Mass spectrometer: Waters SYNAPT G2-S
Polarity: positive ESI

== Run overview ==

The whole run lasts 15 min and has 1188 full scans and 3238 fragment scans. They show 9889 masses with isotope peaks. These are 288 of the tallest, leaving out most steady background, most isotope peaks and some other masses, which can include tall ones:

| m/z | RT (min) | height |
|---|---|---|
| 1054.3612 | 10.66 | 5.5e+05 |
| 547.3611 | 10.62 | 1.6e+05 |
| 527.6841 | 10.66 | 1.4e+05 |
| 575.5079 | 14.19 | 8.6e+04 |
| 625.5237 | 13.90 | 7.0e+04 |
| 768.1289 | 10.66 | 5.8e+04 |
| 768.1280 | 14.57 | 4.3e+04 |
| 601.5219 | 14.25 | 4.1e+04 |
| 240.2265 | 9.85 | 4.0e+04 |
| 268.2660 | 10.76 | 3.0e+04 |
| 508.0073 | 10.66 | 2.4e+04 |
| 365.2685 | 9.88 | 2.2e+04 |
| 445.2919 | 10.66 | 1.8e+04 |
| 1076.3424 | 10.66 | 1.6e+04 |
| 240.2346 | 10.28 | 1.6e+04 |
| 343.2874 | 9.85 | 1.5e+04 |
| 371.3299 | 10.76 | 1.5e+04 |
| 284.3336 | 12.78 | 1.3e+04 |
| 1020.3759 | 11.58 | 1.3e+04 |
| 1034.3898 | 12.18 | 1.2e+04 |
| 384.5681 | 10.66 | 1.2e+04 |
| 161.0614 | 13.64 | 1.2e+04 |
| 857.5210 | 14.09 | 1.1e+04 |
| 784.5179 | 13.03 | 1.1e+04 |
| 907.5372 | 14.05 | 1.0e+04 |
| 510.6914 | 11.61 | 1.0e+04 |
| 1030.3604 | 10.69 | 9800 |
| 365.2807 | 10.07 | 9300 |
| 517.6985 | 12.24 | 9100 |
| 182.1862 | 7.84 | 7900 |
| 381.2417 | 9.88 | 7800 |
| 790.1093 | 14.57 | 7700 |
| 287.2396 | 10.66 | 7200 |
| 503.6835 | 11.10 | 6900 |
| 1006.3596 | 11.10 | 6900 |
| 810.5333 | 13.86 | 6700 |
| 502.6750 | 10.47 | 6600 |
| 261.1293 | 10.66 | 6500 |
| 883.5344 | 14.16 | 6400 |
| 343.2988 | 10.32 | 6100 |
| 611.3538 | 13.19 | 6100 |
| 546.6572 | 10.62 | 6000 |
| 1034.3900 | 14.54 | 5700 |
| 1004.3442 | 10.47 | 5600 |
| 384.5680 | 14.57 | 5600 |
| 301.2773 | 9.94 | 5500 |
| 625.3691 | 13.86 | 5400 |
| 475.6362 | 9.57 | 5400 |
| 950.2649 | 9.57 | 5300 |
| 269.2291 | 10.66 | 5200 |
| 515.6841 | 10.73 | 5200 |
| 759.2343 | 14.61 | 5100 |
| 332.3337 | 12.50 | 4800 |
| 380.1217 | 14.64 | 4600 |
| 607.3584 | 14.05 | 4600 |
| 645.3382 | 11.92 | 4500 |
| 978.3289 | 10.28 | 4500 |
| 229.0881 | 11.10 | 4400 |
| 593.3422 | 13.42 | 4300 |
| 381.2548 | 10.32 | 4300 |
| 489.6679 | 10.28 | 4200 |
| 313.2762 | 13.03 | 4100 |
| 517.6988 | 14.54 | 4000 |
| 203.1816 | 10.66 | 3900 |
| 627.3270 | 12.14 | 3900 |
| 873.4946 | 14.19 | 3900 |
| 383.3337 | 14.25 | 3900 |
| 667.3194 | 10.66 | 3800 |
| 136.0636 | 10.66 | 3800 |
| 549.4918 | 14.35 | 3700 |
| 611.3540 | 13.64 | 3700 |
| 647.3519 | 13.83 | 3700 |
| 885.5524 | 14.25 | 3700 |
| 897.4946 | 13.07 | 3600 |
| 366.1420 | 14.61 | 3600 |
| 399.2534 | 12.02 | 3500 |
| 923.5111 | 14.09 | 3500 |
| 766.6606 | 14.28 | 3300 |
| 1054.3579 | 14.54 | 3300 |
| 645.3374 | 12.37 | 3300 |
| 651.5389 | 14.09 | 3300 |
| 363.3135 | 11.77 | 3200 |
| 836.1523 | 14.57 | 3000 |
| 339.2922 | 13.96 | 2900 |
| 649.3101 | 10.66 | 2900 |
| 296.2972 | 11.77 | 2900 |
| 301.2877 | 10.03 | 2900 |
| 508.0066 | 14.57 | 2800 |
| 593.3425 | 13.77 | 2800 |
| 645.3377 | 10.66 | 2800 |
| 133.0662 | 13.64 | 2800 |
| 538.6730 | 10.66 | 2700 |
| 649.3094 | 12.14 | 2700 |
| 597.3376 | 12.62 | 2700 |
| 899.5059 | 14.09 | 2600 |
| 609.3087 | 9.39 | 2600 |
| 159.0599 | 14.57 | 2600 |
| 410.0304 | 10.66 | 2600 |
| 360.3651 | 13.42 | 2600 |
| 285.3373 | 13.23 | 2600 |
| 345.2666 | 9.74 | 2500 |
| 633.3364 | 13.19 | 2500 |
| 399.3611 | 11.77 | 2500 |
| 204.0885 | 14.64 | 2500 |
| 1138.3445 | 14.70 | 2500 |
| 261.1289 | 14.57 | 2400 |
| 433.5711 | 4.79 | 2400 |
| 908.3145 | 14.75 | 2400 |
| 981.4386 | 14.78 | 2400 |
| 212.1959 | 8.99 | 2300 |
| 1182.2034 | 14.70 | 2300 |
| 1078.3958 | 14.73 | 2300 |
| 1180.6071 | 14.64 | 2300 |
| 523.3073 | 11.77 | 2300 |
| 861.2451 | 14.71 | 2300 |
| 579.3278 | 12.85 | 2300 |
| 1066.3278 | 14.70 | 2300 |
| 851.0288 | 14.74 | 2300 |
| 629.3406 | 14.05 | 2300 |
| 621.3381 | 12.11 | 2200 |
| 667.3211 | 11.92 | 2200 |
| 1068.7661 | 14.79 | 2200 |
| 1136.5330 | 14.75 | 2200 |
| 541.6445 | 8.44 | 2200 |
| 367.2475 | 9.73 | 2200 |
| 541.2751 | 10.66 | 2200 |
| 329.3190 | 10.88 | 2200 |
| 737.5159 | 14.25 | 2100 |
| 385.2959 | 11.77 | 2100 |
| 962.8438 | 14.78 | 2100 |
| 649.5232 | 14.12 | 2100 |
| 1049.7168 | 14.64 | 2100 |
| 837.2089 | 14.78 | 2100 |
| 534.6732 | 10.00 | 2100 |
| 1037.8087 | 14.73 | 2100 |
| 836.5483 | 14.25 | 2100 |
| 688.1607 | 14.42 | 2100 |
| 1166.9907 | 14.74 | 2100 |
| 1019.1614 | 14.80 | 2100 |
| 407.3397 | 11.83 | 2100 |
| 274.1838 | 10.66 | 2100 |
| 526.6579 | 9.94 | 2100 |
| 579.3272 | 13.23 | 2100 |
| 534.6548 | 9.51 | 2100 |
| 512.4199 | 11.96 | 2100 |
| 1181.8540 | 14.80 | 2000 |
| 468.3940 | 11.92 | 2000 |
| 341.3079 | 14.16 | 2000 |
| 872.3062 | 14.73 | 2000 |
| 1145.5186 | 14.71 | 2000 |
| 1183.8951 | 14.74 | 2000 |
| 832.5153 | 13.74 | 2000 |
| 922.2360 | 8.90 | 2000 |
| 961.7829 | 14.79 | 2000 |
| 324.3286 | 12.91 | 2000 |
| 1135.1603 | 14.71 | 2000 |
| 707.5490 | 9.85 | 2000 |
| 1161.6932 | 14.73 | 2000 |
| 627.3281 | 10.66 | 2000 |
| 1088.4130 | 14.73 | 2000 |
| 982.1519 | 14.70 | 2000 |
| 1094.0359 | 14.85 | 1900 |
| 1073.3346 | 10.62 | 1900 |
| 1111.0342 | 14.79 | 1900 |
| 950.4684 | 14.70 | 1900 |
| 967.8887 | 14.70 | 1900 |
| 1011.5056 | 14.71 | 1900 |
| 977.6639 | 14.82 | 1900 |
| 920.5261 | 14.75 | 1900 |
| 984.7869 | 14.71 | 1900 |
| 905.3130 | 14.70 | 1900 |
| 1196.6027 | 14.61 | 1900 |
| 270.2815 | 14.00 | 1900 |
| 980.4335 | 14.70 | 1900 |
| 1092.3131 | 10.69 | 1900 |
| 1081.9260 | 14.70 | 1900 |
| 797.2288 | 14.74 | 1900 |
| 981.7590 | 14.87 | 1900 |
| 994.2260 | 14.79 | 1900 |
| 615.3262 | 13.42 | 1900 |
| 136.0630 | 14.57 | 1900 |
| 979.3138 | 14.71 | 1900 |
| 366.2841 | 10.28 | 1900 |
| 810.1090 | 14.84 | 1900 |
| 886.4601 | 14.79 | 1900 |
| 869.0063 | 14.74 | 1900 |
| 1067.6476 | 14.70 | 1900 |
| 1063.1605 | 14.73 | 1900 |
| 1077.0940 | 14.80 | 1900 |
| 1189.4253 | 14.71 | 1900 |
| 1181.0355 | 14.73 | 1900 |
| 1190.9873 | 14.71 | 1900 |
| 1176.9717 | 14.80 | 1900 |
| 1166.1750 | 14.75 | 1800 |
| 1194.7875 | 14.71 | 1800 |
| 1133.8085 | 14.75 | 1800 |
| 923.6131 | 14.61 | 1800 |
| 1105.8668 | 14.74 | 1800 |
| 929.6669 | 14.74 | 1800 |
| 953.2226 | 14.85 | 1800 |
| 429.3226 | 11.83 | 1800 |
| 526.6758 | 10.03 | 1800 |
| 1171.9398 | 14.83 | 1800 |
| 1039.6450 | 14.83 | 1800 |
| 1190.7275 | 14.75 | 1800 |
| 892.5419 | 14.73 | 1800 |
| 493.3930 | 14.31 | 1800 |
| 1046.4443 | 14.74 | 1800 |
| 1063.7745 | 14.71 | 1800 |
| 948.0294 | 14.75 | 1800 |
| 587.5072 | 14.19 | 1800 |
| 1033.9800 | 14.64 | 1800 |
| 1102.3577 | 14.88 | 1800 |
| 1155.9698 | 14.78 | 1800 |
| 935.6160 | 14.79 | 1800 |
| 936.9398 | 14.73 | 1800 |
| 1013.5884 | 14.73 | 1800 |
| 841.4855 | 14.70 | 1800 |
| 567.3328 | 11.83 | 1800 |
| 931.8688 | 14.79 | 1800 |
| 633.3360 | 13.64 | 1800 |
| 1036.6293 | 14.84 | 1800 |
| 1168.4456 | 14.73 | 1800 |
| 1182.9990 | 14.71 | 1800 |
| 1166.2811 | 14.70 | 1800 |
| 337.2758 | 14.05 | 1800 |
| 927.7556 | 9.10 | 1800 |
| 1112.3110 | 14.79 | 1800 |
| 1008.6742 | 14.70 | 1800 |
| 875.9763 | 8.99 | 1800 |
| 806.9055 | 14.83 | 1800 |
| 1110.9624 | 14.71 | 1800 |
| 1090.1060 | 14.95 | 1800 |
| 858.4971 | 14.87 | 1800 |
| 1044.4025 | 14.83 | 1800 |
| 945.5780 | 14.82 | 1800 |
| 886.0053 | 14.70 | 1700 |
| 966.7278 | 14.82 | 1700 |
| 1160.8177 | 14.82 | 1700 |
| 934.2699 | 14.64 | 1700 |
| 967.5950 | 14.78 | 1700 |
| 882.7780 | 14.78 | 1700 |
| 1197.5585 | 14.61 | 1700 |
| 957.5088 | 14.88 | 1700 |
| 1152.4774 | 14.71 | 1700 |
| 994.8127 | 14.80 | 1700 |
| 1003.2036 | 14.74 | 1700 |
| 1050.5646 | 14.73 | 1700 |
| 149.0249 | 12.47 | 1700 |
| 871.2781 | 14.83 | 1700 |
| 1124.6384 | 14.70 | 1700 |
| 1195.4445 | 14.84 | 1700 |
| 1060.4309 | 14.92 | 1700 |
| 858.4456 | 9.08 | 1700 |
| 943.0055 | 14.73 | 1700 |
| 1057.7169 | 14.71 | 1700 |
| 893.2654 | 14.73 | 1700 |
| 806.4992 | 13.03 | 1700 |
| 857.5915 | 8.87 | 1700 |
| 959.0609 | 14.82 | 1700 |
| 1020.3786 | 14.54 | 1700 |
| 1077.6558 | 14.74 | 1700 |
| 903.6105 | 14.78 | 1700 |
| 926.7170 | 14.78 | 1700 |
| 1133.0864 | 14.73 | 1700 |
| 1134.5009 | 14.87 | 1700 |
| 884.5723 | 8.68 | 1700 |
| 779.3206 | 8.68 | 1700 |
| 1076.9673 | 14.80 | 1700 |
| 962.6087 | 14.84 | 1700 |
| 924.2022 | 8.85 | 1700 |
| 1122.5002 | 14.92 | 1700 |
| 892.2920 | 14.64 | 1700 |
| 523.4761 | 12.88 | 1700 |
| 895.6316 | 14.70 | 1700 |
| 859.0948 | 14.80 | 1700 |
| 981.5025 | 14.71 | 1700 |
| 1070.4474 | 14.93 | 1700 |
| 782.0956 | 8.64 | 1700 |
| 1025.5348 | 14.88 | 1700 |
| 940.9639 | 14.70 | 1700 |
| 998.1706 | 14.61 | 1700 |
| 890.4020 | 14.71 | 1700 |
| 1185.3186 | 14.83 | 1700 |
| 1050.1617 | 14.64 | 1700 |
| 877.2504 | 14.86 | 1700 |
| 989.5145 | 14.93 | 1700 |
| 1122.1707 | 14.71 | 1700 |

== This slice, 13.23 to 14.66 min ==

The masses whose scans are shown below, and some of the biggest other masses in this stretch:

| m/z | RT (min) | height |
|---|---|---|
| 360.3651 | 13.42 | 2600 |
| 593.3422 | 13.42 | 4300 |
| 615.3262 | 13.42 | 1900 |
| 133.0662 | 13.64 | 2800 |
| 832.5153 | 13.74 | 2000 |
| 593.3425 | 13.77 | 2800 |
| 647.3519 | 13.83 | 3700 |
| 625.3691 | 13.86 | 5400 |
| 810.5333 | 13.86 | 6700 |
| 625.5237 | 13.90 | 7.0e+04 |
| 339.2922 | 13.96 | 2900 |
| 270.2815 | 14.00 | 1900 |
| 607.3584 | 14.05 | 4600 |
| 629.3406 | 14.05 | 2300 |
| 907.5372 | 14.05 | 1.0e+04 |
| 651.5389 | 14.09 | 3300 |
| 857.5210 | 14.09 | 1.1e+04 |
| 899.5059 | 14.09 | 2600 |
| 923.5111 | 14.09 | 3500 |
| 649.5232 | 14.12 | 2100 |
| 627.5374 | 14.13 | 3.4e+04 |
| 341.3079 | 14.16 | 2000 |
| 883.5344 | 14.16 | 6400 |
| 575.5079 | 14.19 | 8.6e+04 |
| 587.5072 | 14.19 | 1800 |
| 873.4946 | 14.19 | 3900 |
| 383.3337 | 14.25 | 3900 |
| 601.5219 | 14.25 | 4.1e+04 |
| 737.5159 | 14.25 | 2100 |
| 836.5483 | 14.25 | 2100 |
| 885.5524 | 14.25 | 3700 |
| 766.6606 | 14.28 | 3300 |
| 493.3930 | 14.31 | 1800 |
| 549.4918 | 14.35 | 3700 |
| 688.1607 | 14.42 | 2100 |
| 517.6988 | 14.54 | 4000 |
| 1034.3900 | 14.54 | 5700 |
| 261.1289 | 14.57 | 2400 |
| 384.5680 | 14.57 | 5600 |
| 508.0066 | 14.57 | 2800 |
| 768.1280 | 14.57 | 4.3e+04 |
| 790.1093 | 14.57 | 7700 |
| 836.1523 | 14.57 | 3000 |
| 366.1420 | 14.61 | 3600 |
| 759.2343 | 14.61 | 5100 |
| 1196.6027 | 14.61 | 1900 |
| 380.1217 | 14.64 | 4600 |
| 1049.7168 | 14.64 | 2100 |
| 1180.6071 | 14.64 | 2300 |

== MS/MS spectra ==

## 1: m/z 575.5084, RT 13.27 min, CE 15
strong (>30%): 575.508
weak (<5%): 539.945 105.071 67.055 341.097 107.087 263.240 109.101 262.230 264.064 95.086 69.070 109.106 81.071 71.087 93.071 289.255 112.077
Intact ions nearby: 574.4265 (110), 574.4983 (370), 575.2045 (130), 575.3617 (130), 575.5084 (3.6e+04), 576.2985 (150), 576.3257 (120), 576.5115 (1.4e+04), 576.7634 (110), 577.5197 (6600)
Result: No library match. Formula: undetermined.

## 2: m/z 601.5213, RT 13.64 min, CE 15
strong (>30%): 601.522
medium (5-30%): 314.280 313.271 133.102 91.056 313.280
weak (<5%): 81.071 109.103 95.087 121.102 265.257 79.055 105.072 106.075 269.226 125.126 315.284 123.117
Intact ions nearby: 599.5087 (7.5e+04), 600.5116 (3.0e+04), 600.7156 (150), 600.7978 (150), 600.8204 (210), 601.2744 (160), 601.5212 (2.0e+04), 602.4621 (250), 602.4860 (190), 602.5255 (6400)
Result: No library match. Formula: undetermined.

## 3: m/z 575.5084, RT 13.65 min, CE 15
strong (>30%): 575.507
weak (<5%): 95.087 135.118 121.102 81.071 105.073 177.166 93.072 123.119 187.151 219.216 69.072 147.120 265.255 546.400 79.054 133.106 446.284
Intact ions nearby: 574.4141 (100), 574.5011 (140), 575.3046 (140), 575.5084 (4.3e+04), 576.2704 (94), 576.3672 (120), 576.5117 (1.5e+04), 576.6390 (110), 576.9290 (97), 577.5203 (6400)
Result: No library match. Formula: undetermined.

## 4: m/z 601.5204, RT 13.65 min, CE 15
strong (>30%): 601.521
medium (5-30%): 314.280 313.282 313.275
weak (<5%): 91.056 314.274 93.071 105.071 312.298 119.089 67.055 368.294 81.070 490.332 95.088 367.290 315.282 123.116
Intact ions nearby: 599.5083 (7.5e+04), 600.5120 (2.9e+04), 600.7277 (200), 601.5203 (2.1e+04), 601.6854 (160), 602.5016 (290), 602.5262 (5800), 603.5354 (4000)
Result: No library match. Formula: undetermined.

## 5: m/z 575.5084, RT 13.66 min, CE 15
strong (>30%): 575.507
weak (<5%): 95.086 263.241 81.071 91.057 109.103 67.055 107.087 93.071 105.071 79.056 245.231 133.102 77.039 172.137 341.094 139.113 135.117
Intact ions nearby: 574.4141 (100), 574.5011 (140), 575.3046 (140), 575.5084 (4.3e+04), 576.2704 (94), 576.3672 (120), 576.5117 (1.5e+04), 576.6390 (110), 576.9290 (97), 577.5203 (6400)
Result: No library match. Formula: undetermined.

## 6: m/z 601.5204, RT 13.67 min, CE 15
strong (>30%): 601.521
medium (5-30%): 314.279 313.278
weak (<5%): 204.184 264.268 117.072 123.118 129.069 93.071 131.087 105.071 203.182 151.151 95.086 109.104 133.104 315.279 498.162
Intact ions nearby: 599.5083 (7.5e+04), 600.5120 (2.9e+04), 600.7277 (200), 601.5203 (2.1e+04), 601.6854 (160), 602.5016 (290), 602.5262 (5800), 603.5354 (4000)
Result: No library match. Formula: undetermined.

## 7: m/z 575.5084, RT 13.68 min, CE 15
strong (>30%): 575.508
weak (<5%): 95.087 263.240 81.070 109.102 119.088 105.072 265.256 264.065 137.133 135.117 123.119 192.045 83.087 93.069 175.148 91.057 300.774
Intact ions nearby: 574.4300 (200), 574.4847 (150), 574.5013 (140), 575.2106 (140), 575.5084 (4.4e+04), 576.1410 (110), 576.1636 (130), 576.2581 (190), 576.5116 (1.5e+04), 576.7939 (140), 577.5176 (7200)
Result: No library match. Formula: undetermined.

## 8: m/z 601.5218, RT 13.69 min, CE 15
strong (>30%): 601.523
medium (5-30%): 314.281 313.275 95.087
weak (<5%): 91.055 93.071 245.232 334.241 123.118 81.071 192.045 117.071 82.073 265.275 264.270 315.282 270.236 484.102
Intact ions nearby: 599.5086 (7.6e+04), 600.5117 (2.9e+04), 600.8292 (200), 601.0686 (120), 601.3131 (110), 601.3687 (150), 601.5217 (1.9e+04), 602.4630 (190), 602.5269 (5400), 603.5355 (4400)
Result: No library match. Formula: undetermined.

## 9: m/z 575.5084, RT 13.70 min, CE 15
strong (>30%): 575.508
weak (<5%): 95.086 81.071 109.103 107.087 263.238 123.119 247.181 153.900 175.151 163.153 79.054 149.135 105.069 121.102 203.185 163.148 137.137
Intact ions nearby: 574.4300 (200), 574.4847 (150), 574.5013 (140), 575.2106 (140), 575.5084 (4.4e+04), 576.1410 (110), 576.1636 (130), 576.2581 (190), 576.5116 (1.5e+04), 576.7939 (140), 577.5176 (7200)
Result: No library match. Formula: undetermined.

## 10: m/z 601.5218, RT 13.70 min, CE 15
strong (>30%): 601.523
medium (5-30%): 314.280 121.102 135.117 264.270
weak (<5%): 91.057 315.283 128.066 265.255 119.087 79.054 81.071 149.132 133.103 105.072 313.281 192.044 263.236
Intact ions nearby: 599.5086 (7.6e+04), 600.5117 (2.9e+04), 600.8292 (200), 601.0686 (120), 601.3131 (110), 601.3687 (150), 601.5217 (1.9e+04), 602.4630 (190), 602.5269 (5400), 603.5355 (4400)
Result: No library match. Formula: undetermined.

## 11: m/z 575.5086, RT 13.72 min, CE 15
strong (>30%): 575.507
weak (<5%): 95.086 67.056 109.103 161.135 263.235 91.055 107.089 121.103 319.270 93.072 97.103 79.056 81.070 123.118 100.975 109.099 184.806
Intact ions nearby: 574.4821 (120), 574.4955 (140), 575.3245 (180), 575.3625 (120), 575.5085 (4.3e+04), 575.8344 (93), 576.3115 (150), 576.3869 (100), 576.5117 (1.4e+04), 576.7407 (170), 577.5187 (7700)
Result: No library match. Formula: undetermined.

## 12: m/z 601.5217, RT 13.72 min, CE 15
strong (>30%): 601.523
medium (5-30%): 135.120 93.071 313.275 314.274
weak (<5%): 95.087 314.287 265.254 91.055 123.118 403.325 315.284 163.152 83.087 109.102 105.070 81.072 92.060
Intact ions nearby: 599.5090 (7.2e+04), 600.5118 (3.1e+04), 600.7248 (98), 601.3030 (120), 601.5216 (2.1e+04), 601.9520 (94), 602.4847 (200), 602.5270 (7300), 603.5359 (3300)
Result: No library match. Formula: undetermined.

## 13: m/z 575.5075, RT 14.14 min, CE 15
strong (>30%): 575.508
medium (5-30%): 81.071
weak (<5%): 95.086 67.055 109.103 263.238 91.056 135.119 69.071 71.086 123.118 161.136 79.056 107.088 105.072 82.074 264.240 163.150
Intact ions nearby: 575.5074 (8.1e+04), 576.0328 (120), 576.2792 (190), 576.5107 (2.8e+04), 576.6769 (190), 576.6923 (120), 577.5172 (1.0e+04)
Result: Ion formula probably C37H67O4+. This scan alone may not settle the call.
Peak formulas, by exact mass:
- m/z 67.055 C5H7+
- m/z 69.071 C5H9+
- m/z 71.086 C5H11+
- m/z 79.056 C6H7+
- m/z 81.071 C6H9+
- m/z 95.086 C7H11+
- m/z 123.118 C9H15+
- m/z 263.238 C18H31O+

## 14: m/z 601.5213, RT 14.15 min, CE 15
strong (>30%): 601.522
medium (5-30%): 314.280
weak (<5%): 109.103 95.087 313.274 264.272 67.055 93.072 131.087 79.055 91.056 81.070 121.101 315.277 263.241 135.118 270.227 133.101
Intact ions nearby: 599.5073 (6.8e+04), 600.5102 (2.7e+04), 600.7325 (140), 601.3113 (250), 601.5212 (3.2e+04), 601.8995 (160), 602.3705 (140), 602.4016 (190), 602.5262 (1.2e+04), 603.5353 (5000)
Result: Ion formula probably C39H69O4+.
Peak formulas, by exact mass:
- m/z 67.055 C5H7+
- m/z 79.055 C6H7+
- m/z 81.070 C6H9+
- m/z 109.103 C8H13+
- m/z 121.101 C9H13+
- m/z 131.087 C10H11+
- m/z 133.101 C10H13+
- m/z 135.118 C10H15+
- m/z 313.274 C19H37O3+
- m/z 601.522 C39H69O4+ (precursor)

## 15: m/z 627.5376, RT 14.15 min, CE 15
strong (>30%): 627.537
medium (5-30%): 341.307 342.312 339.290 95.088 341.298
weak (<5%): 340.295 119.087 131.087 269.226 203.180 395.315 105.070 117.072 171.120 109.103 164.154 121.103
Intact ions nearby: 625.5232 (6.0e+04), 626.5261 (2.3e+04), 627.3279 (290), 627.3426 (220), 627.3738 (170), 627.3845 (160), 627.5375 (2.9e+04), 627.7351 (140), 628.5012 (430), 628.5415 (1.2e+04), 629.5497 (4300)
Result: Ion formula probably C41H71O4+.
Peak formulas, by exact mass:
- m/z 105.070 C8H9+
- m/z 121.103 C9H13+
- m/z 203.180 C15H23+
- m/z 269.226 C20H29+
- m/z 339.290 C21H39O3+
- m/z 341.307 C21H41O3+
- m/z 395.315 C24H43O4+
- m/z 627.537 C41H71O4+ (precursor)

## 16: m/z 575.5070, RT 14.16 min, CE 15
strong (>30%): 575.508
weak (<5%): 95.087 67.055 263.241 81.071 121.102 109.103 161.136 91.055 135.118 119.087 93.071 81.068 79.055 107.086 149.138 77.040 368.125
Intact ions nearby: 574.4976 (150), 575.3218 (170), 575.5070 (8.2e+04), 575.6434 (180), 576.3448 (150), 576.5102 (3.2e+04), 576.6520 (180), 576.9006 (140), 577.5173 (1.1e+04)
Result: Ion formula probably C37H67O4+. This scan alone may not settle the call.
Peak formulas, by exact mass:
- m/z 67.055 C5H7+
- m/z 77.040 C6H5+
- m/z 79.055 C6H7+
- m/z 81.068 C6H9+
- m/z 81.071 C6H9+
- m/z 91.055 C7H7+
- m/z 93.071 C7H9+
- m/z 95.087 C7H11+
- m/z 107.086 C8H11+
- m/z 121.102 C9H13+
- m/z 135.118 C10H15+
- m/z 575.508 C37H67O4+ (precursor)

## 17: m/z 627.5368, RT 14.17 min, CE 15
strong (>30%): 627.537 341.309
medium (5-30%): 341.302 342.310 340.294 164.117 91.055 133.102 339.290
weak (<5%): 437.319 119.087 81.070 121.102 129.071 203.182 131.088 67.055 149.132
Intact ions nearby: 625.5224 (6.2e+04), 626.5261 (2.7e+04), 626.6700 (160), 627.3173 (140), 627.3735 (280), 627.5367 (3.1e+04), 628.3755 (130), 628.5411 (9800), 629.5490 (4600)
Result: Ion formula probably C41H71O4+. This scan alone may not settle the call.

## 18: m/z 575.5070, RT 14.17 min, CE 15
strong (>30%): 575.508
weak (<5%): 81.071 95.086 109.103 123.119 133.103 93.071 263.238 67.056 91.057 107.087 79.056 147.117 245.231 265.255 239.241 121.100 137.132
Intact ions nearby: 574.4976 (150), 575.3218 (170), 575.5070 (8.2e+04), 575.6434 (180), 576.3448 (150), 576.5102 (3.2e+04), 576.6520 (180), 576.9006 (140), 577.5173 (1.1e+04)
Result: Likely formula C37H68O5 ([M+H-H2O]+, ion C37H67O4+). Class: Glycerolipids.
Peak formulas, by exact mass:
- m/z 67.056 C5H7+
- m/z 81.071 C6H9+
- m/z 93.071 C7H9+
- m/z 95.086 C7H11+
- m/z 109.103 C8H13+
- m/z 121.100 C9H13+
- m/z 137.132 C10H17+
- m/z 147.117 C11H15+
- m/z 263.238 C18H31O+
- m/z 575.508 C37H67O4+ (precursor)

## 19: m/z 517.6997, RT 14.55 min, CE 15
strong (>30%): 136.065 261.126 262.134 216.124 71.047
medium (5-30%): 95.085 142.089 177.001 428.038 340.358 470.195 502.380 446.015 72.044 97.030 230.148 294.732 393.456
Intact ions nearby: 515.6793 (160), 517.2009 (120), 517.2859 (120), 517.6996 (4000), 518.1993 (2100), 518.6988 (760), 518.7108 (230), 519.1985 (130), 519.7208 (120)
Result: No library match. Formula: undetermined.

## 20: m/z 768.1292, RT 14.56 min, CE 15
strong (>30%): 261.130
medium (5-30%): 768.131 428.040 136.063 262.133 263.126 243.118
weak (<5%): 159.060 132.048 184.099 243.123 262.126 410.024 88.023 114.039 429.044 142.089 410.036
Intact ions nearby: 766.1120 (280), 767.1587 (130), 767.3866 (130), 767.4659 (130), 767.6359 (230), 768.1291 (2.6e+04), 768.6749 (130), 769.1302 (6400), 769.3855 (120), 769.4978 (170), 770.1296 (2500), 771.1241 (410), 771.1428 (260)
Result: Likely formula C21H36N7O16P3S ([M+H]+, ion C21H37N7O16P3S+). Class: Purine nucleotides.
Peak formulas, by exact mass:
- m/z 159.060 C6H11N2OS+

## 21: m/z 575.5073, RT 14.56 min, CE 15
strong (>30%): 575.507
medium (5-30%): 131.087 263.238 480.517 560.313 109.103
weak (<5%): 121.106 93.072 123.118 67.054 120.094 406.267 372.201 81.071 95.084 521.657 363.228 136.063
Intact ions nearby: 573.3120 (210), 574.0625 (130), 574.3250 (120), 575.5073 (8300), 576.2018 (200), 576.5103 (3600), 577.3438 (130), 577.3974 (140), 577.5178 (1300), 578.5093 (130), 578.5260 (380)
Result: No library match. Formula: undetermined.

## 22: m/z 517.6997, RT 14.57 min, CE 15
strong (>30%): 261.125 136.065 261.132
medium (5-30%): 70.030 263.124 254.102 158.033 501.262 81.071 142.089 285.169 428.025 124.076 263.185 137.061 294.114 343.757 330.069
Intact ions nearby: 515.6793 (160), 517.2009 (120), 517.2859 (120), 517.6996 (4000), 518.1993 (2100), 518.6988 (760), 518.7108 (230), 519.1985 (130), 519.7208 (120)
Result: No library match. Formula: undetermined.

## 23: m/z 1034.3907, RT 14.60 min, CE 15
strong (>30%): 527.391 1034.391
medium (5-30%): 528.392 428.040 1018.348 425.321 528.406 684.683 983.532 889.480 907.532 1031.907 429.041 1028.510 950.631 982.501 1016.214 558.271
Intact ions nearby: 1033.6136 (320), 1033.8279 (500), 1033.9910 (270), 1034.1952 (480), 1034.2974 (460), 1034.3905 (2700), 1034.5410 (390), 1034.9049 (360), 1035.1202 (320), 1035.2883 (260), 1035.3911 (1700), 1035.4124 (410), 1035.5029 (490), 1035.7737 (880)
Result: Likely formula C39H70N7O17P3S ([M+H]+, ion C39H71N7O17P3S+). Some main peaks are unassigned, so the spectrum may be mixed. The spectrum may be mixed.

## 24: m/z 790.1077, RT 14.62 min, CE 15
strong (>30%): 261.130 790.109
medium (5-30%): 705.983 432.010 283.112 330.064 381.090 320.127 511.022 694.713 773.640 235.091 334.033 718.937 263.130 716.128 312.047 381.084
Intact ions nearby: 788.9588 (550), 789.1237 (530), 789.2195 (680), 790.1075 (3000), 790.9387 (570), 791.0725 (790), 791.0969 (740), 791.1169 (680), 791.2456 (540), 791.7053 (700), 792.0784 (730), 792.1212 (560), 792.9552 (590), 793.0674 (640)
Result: Elutes with scan 20, and together they fit one molecule, C21H36N7O16P3S, as [M+H]+ there and [M+Na]+ here. Likely Coenzyme a, CC(C)(COP(=O)(O)OP(=O)(O)OCC1OC(n2cnc3c(N)ncnc32)C(O)C1OP(=O)(O)O)C(O)C(=O)NCCC(=O)NCCS (C21H36N7O16P3S, [M+Na]+). This scan alone may not settle the call. The spectrum may be mixed.
Peak formulas, by exact mass:
- m/z 716.128 C21H33N7O15P3+
- m/z 790.109 C21H36N7NaO16P3S+ (precursor)
Ranked candidates for C21H36N7O16P3S [M+Na]+:
- Coenzyme a, CC(C)(COP(=O)(O)OP(=O)(O)OCC1OC(n2cnc3c(N)ncnc32)C(O)C1OP(=O)(O)O)C(O)C(=O)NCCC(=O)NCCS 0.72
- CC(C)(COP(=O)(O)OP(=O)(O)OCC1OC(n2cnc3c(N)ncnc32)C(OP(=O)(O)O)C1O)C(O)C(=O)NCCC(=O)NCCS 0.11
- CC(C)(CC(O)C(=O)NCCC(=O)NCCS)OP(=O)(O)OP(=O)(O)OCC1OC(n2cnc3c(N)ncnc32)C(O)C1OP(=O)(O)O 0.05
- CC(C)(COP(=O)(OCC1OC(n2cnc3c(N)ncnc32)C(O)C1OP(=O)(O)O)OP(=O)(O)O)C(O)C(=O)NCCC(=O)NCCS 0.04
- not listed 0.08

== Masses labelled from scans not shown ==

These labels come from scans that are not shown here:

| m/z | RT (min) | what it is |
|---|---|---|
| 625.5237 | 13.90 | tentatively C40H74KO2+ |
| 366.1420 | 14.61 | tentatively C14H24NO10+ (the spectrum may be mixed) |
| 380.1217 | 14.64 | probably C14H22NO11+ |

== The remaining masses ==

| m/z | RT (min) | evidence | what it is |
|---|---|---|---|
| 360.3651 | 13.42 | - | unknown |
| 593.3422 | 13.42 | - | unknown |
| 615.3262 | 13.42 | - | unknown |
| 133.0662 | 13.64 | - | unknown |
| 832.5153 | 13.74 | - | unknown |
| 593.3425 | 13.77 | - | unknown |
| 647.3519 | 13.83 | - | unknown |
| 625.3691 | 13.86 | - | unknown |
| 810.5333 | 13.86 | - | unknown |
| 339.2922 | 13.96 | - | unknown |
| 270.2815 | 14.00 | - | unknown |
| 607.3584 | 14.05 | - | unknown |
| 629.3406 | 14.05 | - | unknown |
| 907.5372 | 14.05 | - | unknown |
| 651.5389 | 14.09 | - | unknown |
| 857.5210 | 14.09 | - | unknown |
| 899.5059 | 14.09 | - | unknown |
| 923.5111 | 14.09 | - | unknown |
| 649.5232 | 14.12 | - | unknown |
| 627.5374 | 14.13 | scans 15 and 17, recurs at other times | tentatively C41H71O4+ (perhaps background, or a peak's tail) |
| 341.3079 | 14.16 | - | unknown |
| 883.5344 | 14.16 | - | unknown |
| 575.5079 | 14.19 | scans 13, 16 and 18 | probably C37H68O5 [M+H-H2O]+ |
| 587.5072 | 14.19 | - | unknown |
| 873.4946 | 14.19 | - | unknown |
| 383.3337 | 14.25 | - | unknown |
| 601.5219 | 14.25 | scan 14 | tentatively C39H69O4+ |
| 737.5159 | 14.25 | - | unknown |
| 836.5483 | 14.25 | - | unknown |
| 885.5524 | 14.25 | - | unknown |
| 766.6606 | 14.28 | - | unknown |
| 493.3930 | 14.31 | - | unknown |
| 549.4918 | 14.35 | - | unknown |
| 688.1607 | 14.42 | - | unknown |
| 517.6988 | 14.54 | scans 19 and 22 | unknown |
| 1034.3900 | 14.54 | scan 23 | probably C39H70N7O17P3S [M+H]+ (the spectrum may be mixed) |
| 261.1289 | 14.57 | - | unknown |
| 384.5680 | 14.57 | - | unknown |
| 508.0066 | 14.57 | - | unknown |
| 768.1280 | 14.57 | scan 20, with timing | probably [M+H]+ of the molecule that gives 790.1093 (likely Coenzyme a) |
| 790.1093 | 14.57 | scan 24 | likely Coenzyme a, C21H36N7O16P3S [M+Na]+ (the spectrum may be mixed) |
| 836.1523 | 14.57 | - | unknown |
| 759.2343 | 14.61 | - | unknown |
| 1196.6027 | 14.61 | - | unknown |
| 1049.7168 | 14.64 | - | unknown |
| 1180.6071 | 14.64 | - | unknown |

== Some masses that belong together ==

- At 14.57 min, 2 masses probably come from one molecule, likely Coenzyme a (C21H36N7O16P3S): 790.1093 [M+Na]+ and 768.1280 [M+H]+.